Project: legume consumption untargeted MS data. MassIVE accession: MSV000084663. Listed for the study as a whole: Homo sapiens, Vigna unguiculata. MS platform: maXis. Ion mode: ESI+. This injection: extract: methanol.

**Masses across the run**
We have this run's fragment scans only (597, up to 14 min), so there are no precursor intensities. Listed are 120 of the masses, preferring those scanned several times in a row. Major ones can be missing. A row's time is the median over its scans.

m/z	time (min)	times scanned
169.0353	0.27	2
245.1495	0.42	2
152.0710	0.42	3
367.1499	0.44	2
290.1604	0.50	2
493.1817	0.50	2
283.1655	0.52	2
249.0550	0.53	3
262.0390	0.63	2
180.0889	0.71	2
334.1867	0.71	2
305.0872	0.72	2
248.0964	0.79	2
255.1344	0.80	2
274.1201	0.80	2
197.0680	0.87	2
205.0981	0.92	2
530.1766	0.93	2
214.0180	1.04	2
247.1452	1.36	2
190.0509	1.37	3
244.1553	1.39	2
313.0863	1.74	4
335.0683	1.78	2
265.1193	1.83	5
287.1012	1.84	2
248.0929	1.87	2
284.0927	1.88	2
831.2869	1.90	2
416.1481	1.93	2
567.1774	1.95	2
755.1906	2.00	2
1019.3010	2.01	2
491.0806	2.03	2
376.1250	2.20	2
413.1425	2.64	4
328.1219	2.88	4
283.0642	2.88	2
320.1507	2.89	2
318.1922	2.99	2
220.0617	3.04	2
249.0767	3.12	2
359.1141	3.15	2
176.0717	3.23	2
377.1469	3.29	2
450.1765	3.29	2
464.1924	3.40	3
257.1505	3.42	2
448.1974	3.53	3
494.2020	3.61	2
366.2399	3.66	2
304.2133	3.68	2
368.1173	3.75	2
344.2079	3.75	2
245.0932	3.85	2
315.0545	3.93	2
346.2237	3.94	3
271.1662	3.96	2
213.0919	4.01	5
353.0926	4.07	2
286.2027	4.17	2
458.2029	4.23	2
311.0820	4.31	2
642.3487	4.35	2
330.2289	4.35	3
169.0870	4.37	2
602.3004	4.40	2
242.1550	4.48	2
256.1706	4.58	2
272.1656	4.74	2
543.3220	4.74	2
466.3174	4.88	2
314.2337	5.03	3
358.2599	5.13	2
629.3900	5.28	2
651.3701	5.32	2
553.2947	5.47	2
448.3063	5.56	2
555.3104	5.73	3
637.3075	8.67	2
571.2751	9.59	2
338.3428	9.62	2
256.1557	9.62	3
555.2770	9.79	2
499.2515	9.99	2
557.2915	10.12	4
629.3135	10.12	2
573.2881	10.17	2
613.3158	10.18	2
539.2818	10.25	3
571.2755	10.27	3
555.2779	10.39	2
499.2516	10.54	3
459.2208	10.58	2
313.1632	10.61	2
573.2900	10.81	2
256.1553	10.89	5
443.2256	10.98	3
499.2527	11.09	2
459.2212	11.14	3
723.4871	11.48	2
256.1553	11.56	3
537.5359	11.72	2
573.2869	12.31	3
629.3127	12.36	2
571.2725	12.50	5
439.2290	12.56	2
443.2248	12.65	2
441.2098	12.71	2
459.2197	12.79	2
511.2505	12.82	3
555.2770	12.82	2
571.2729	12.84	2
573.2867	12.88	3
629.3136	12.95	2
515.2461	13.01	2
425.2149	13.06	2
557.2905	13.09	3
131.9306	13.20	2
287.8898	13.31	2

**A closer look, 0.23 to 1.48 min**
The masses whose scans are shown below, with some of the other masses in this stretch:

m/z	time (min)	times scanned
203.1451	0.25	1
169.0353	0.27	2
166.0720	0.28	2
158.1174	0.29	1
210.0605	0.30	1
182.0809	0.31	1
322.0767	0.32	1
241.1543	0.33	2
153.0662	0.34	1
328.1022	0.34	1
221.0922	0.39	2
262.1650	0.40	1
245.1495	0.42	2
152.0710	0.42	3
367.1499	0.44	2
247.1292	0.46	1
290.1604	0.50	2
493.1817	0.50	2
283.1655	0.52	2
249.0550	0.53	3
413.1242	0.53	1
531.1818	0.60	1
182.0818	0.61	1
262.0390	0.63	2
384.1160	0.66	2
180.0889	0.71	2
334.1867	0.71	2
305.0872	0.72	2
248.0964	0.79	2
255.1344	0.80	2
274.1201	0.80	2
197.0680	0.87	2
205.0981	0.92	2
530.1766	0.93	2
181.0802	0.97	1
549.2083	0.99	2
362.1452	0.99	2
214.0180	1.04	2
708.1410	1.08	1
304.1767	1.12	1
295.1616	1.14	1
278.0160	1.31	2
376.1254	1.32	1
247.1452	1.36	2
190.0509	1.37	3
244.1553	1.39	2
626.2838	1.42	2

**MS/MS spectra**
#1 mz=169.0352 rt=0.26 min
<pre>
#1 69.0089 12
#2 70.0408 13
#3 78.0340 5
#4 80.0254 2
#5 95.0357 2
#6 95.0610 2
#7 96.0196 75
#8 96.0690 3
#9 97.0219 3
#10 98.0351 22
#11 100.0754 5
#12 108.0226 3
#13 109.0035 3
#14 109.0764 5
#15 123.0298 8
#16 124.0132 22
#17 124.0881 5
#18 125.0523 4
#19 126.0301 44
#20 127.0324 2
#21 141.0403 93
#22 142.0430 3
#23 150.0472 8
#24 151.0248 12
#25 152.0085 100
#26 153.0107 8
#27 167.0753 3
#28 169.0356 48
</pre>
Precursor loses NH3 to 152.0085, CO to 141.0403, HNCO to 126.0301, CH3NO to 124.0132. Low-mass fragments fit 98.0351 C3H4N3O+, 96.0196 C3H2N3O+, 69.0089 C2HN2O+. Formula: undetermined. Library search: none.

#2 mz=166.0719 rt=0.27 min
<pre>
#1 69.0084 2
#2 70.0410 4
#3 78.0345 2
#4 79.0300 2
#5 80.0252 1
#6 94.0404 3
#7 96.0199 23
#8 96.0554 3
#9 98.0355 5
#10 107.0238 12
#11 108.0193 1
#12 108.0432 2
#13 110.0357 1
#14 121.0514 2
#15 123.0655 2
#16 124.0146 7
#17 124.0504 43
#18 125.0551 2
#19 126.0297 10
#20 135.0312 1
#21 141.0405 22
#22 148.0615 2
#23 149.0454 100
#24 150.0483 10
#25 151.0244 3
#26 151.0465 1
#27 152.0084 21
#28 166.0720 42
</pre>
Precursor loses NH3 to 149.0454. Low-mass fragments fit 96.0199 C3H2N3O+. Formula: undetermined. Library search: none.

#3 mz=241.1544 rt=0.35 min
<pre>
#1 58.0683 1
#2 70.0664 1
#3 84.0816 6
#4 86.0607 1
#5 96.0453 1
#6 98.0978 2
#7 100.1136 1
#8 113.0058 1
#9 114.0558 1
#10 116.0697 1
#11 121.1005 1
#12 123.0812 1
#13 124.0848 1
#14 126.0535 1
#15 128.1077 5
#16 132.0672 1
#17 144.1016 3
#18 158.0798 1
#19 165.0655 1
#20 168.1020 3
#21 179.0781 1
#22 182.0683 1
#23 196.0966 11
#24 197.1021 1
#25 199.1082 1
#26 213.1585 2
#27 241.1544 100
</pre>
Precursor loses C2H7N to 196.0966. Low-mass fragments fit 128.1077 C7H14NO+, 114.0558 C5H8NO2+, 96.0453 C5H6NO+, 86.0607 C4H8NO+, 84.0816 C5H10N+. Formula: undetermined. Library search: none.

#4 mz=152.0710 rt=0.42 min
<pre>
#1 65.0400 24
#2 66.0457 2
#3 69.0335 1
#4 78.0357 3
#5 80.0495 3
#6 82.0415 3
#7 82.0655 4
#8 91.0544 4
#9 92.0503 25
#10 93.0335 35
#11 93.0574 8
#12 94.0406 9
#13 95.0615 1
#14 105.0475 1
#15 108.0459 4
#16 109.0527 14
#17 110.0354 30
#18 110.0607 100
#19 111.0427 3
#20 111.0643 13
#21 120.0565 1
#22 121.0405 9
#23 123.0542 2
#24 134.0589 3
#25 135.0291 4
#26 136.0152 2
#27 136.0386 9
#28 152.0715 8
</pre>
Precursor loses C2H2O to 110.0607, C2H4O2 to 92.0503. Fragments: 110.0607 C6H8NO+, 108.0459 C6H6NO+, 93.0335 C6H5O+, 92.0503 C6H6N+, 82.0655 C5H8N+. Likely Acetaminophen, CC(=O)Nc1ccc(O)cc1 (C8H9NO2, [M+H]+).
Structure candidates for C8H9NO2 [M+H]+, most likely first:
87% Acetaminophen, CC(=O)Nc1ccc(O)cc1
13% not listed

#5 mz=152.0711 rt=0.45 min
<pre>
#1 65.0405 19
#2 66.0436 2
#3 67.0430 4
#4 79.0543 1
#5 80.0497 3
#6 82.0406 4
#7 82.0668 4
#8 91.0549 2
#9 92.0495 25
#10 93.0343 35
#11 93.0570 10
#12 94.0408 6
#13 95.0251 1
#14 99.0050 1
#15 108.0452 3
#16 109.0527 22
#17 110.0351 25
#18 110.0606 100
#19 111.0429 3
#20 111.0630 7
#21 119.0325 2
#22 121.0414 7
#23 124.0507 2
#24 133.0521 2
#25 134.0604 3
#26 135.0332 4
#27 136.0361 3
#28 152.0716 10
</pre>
Precursor loses C2H2O to 110.0606, C2H4O2 to 92.0495. Fragment formulas: 110.0606 C6H8NO+, 93.0343 C6H5O+. Likely Acetaminophen, CC(=O)Nc1ccc(O)cc1 (C8H9NO2, [M+H]+).
Structure candidates for C8H9NO2 [M+H]+, most likely first:
87% Acetaminophen, CC(=O)Nc1ccc(O)cc1
13% not listed

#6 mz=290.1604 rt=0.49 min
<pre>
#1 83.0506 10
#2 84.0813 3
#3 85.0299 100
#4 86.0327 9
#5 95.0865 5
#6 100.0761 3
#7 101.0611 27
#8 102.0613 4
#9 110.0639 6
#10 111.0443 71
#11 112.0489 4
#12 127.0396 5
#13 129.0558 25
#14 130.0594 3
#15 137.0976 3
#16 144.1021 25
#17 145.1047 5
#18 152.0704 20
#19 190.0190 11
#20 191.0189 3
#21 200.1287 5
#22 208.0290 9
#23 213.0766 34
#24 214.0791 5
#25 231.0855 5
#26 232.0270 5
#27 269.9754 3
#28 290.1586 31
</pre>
Fragment formulas: 213.0766 C10H13O5+, 111.0443 C6H7O2+, 85.0299 C4H5O2+. acylcarnitine; CAR 6:1;O2; C13H23NO6; [M+H]+.

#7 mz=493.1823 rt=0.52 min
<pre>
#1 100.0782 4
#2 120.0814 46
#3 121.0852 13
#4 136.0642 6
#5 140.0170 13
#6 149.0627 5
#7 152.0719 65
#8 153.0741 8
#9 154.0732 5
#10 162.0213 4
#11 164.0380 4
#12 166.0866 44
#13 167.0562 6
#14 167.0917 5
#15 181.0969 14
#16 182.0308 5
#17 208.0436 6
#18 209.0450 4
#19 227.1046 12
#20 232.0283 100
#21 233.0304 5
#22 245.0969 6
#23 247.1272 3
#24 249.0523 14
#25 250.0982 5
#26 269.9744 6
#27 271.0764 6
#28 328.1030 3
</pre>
Low-mass fragments fit 152.0719 C8H10NO2+, 120.0814 C8H10N+. Formula: undetermined. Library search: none.

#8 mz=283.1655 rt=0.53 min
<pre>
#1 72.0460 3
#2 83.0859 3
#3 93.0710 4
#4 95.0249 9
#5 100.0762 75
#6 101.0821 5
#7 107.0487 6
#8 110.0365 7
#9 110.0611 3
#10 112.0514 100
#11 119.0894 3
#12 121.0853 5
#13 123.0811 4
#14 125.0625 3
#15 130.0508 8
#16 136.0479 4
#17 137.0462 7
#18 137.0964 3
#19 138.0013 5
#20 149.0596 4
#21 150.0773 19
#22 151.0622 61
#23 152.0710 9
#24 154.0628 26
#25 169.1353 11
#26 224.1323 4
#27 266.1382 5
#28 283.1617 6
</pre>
Low-mass fragments fit 169.1353 C9H17N2O+, 130.0508 C5H8NO3+, 100.0762 C5H10NO+, 95.0249 C4H3N2O+. Formula: undetermined. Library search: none.

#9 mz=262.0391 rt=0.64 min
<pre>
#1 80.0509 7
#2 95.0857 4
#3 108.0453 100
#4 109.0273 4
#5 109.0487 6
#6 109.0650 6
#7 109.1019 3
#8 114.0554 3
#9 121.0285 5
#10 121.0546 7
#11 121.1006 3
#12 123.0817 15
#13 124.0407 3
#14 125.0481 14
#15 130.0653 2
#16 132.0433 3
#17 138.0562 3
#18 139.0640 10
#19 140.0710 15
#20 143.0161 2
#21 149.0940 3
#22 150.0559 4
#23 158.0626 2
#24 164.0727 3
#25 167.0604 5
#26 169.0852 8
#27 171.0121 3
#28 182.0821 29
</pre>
Precursor loses SO3 to 182.0821. Low-mass fragments fit 108.0453 C6H6NO+. Candidate ion formulas, none certain: C9H12NO6S+, score 0.54. If right, neutral C9H11NO6S, [M+H]+. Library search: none. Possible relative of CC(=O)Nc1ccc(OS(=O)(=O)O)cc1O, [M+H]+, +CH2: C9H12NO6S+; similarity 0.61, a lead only.

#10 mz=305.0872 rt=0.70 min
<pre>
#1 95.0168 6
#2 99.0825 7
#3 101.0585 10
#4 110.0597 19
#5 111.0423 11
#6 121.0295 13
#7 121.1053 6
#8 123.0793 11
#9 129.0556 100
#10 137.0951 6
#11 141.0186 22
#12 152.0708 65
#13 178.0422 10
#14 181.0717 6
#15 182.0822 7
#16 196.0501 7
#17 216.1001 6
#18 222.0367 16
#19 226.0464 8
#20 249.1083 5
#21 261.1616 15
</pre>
Precursor loses C6H8O6 to 129.0556. Low-mass fragments fit 129.0556 C6H9O3+. Formula: undetermined. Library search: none.

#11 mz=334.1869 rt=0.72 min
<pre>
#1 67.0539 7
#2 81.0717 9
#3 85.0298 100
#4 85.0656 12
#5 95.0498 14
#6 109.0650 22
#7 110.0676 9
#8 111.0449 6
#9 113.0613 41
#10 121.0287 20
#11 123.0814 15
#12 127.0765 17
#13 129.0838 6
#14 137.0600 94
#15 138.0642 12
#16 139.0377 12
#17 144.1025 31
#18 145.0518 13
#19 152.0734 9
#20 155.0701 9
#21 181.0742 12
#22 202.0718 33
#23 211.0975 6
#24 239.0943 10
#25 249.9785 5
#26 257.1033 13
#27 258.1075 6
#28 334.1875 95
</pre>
Peaks explained: 202.0718 C8H12NO5+, 137.0600 C8H9O2+, 113.0613 C6H9O2+, 85.0298 C4H5O2+. A weak lead: CAR 8:1;O3, C15H27NO7, [M+H]+.

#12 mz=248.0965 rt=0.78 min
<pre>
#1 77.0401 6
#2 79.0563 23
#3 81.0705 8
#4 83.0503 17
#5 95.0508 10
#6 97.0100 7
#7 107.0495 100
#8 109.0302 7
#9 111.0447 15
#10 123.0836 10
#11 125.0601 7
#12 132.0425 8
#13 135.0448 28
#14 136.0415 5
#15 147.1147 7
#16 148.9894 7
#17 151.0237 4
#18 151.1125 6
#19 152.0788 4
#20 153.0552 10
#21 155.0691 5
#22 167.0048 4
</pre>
Fragment formulas: 135.0448 C8H7O2+, 107.0495 C7H7O+, 83.0503 C5H7O+. Tentative composition C10H18NO4S+.

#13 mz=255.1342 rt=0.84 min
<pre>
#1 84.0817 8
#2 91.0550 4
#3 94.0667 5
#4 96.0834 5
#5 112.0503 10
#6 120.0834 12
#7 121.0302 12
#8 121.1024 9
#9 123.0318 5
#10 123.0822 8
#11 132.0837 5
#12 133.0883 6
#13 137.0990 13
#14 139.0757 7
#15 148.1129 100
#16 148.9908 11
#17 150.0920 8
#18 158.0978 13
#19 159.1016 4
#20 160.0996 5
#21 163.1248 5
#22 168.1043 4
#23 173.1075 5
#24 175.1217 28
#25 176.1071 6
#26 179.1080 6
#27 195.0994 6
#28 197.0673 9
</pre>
Likely formula C12H18N2O4 ([M+H]+, ion C12H19N2O4+). A better scan would help confirm this.

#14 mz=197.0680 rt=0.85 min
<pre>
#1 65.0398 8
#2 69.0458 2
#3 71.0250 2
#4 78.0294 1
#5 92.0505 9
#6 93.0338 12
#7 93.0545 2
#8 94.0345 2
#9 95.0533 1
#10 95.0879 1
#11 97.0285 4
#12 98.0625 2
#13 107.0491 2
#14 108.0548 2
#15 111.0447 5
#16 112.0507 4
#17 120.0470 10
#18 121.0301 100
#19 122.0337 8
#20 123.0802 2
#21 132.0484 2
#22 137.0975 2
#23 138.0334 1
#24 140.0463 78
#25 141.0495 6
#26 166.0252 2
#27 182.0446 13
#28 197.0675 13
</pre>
Assigned ions: 140.0463 C5H6N3O2+, 92.0505 C6H6N+. Tentatively 1,7-dimethyluric acid, Cn1c(=O)[nH]c2[nH]c(=O)n(C)c2c1=O (C7H8N4O3, [M+H]+). Likely class: Imidazopyrimidines.
Structure candidates for C7H8N4O3 [M+H]+, most likely first:
62% 1,7-dimethyluric acid, Cn1c(=O)[nH]c2[nH]c(=O)n(C)c2c1=O
4% 1,3-dimethyluric acid, Cn1c(=O)c2[nH]c(=O)[nH]c2n(C)c1=O
34% not listed

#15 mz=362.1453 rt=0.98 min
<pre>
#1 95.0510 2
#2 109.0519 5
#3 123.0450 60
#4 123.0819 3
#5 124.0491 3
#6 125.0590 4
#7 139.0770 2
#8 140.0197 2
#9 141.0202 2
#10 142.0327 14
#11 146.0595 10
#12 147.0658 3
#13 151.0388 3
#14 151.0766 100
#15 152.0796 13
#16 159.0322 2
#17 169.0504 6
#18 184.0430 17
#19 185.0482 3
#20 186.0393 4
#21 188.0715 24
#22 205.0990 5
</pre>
Fragments: 188.0715 C11H10NO2+, 169.0504 C8H9O4+, 151.0766 C9H11O2+, 123.0450 C7H7O2+. Tentative composition C15H24NO9+.

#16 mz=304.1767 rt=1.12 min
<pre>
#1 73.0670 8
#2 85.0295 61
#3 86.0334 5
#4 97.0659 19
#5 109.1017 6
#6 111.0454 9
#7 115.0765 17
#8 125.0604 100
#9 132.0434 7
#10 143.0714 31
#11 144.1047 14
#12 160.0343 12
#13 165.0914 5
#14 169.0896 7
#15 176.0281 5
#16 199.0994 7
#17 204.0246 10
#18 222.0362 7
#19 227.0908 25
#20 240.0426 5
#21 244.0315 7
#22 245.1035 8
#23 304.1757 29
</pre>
Fragment formulas: 125.0604 C7H9O2+, 85.0295 C4H5O2+. Ion formula C14H26NO6+; adduct and structure open. Likely class: Fatty Acyls.

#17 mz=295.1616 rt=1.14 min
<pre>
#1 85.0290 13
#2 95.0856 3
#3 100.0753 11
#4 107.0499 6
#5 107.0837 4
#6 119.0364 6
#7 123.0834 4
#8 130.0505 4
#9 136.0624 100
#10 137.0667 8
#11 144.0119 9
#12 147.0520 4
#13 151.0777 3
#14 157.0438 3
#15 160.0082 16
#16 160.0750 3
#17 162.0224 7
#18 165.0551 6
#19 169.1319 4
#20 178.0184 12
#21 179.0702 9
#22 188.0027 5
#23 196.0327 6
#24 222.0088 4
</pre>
Low-mass fragments fit 136.0624 C5H6N5+, 85.0290 C4H5O2+. Formula: undetermined. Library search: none.

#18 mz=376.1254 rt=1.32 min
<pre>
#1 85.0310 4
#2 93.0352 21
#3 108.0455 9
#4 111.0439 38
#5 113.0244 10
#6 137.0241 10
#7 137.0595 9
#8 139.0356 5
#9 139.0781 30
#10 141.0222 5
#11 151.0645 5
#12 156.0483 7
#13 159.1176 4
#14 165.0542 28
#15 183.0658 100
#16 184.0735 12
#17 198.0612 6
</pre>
Fragment formulas: 183.0658 C9H11O4+, 137.0241 C7H5O3+, 111.0439 C6H7O2+. Likely formula C15H18O10 ([M+NH4]+, ion C15H22NO10+).

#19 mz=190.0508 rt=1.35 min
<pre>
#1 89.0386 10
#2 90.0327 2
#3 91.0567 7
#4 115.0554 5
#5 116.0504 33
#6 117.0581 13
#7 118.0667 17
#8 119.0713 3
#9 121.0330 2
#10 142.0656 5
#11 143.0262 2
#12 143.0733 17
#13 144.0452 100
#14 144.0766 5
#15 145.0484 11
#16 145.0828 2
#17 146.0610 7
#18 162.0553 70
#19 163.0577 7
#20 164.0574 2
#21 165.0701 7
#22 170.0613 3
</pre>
Precursor loses CO to 162.0553, CH2O2 to 144.0452, C2H2O3 to 116.0504. Likely Kynurenic acid, O=C(O)c1cc(=O)c2ccccc2[nH]1 (C10H7NO3, [M+H]+).
Structure candidates for C10H7NO3 [M+H]+, most likely first:
73% Kynurenic acid, O=C(O)c1cc(=O)c2ccccc2[nH]1
5% 8-hydroxy-2-quinolinecarboxylic acid, O=C(O)c1ccc2cccc(O)c2n1
22% not listed

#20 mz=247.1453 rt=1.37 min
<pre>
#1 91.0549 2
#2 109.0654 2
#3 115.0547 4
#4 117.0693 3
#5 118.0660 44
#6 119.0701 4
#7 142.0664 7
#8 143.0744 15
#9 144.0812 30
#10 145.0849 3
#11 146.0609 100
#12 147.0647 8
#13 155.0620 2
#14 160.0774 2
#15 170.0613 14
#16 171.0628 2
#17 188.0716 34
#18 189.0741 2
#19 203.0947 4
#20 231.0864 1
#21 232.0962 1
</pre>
Fragments: 146.0609 C9H8NO+, 118.0660 C8H8N+. Ion formula C14H19N2O2+; adduct and structure open. Likely class: Carboxylic acids and derivatives.

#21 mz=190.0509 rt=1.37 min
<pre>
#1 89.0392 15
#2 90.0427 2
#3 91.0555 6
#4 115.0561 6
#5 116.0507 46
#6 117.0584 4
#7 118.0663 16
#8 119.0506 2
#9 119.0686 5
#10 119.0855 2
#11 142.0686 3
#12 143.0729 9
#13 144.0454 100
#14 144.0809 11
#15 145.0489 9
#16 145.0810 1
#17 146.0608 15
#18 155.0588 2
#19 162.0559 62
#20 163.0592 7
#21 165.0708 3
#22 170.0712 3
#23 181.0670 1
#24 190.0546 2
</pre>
Precursor loses CO to 162.0559, CO2 to 146.0608, CH2O2 to 144.0454, C2H2O3 to 116.0507. Fragment formulas: 162.0559 C9H8NO2+, 146.0608 C9H8NO+, 144.0454 C9H6NO+, 118.0663 C8H8N+, 116.0507 C8H6N+, 89.0392 C7H5+. Likely Kynurenic acid, O=C(O)c1cc(=O)c2ccccc2[nH]1 (C10H7NO3, [M+H]+).
Structure candidates for C10H7NO3 [M+H]+, most likely first:
72% Kynurenic acid, O=C(O)c1cc(=O)c2ccccc2[nH]1
5% 8-hydroxy-2-quinolinecarboxylic acid, O=C(O)c1ccc2cccc(O)c2n1
23% not listed

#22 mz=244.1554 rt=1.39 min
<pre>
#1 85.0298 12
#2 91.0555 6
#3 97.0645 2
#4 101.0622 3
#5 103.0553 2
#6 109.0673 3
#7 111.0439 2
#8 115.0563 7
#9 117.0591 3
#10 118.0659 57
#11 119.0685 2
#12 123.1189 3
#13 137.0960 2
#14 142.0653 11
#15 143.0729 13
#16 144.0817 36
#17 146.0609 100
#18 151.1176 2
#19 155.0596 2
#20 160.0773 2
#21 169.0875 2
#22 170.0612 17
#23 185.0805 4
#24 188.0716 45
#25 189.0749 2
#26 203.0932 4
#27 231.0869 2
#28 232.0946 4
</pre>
Tentative composition C12H22NO4+. The call may need more than this one scan.

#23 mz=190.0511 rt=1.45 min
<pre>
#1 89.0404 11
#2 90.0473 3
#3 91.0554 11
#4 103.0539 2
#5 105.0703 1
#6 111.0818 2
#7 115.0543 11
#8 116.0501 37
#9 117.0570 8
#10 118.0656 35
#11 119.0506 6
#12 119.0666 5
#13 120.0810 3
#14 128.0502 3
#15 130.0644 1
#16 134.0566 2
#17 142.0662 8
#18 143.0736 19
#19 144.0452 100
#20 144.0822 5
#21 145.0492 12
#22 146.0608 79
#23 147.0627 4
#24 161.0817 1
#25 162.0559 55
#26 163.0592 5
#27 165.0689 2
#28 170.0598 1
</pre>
Fragments: 162.0559 C9H8NO2+, 146.0608 C9H8NO+, 144.0452 C9H6NO+. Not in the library, but it fragments like Methyl indole-3-carboxylate (COC(=O)c1c[nH]c2ccccc12) offset by +13.9793 = +O -H2. Ion C10H8NO3+, neutral C10H7NO3. Probably CH2 oxidized to a carbonyl; the site is not known. The scaffold is a hypothesis.

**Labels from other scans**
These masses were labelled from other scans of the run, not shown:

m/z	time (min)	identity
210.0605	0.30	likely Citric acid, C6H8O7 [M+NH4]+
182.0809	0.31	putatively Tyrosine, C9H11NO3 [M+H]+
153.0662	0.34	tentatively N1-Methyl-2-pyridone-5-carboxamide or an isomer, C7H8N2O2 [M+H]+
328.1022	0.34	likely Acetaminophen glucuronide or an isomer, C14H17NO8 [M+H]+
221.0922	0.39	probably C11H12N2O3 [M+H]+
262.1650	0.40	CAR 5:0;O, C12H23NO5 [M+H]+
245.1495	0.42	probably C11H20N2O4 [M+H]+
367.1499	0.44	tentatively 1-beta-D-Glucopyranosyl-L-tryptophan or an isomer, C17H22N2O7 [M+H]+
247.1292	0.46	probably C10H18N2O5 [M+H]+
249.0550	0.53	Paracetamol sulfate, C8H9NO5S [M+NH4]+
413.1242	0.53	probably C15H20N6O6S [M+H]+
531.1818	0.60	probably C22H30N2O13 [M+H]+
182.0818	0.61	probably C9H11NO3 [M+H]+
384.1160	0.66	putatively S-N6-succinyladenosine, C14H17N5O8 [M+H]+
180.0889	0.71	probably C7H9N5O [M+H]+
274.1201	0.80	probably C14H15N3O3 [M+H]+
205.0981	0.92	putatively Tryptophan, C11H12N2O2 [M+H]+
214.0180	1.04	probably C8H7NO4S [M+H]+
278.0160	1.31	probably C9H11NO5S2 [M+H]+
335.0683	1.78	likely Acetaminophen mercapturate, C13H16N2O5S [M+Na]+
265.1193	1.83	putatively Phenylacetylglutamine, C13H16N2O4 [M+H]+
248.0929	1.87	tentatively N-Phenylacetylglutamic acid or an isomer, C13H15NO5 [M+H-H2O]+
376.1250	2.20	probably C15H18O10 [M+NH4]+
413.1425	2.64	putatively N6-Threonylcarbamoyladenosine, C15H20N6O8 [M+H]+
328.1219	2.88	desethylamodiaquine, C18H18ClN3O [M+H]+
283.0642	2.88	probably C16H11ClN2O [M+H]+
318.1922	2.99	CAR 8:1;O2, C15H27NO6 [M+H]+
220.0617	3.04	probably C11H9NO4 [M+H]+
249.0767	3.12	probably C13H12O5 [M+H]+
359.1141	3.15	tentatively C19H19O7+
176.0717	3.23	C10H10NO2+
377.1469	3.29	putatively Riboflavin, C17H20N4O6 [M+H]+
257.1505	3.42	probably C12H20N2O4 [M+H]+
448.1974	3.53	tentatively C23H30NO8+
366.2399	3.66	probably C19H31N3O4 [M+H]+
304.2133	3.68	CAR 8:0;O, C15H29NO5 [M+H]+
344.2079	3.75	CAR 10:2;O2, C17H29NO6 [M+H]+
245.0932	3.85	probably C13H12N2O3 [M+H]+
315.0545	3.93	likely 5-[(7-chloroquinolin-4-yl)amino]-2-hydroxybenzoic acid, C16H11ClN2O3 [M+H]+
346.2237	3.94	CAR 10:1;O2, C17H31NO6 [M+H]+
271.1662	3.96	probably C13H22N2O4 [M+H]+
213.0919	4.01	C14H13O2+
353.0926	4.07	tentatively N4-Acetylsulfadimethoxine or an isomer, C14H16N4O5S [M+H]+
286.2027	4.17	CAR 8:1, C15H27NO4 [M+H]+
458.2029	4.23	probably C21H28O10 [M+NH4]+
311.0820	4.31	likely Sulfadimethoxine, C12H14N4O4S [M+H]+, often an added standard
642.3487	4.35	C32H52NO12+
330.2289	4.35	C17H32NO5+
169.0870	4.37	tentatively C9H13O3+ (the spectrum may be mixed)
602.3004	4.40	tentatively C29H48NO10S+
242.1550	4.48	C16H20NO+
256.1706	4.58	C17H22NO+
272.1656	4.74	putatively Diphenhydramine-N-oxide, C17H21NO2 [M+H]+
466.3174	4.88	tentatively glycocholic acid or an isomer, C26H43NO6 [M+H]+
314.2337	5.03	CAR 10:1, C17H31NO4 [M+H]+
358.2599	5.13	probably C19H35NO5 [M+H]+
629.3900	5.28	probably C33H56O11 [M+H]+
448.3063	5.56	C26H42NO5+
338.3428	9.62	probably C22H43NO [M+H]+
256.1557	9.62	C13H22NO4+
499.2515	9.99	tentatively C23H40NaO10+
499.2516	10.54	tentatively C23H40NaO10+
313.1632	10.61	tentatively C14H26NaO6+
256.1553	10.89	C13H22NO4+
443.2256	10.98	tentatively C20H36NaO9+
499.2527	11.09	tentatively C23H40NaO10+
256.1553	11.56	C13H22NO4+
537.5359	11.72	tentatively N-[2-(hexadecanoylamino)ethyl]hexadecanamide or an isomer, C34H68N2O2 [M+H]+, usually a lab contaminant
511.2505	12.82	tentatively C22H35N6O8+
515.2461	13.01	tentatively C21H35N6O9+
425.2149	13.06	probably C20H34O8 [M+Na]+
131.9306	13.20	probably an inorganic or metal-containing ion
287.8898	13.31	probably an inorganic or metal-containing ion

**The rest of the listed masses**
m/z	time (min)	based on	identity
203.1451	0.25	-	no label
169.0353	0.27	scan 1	no label
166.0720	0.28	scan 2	no label
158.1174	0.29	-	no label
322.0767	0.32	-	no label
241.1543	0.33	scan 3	no label
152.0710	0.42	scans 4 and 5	likely Acetaminophen, C8H9NO2 [M+H]+
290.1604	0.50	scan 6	CAR 6:1;O2, C13H23NO6 [M+H]+
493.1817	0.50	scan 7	no label
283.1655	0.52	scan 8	no label
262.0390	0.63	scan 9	no label
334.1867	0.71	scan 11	tentatively CAR 8:1;O3, C15H27NO7 [M+H]+
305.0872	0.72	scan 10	no label
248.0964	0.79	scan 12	tentatively C10H18NO4S+
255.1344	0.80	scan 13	probably C12H18N2O4 [M+H]+
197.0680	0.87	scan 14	tentatively 1,7-dimethyluric acid, C7H8N4O3 [M+H]+
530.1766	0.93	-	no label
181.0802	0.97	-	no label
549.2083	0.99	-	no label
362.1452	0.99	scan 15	tentatively C15H24NO9+
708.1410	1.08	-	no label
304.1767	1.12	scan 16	C14H26NO6+
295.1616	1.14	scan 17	no label
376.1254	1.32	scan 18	probably C15H18O10 [M+NH4]+
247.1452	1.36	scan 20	C14H19N2O2+
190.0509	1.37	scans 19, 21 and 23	likely Kynurenic acid, C10H7NO3 [M+H]+
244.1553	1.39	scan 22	tentatively C12H22NO4+
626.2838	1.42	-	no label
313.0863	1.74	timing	probably [M+H]+ of the molecule that gives 335.0683 (likely Acetaminophen mercapturate)
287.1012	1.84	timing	probably [M+Na]+ of the molecule that gives 265.1193 (putatively Phenylacetylglutamine)
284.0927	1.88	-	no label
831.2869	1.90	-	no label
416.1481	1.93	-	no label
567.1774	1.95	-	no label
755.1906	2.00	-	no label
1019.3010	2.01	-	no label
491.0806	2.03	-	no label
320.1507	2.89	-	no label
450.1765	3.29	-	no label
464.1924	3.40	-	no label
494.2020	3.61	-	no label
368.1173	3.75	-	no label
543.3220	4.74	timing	probably [2M+H]+ of the molecule that gives 272.1656 (putatively Diphenhydramine-N-oxide)
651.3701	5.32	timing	probably [M+Na]+ of the molecule that gives 629.3900 (C33H56O11)
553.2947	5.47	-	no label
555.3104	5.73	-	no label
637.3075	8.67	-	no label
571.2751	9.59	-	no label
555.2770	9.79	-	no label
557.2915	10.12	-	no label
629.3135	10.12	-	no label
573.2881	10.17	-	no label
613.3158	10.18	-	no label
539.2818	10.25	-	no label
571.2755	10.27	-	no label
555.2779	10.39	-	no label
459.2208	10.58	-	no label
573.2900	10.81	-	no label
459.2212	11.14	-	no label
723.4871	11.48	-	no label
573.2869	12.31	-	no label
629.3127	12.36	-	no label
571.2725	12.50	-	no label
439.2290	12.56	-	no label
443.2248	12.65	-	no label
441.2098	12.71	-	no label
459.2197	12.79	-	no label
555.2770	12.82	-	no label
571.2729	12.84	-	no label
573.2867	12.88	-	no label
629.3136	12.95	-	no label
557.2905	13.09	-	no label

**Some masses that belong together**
- At 1.78 min, 2 masses probably come from one molecule, likely Acetaminophen mercapturate (C13H16N2O5S): 335.0683 [M+Na]+ and 313.0863 [M+H]+.
- At 1.83 min, 2 masses probably come from one molecule, putatively Phenylacetylglutamine (C13H16N2O4): 265.1193 [M+H]+ and 287.1012 [M+Na]+.
- At 4.74 min, 2 masses probably come from one molecule, putatively Diphenhydramine-N-oxide (C17H21NO2): 272.1656 [M+H]+ and 543.3220 [2M+H]+.
- At 5.28 min, 2 masses probably come from one molecule, C33H56O11: 629.3900 [M+H]+ and 651.3701 [M+Na]+.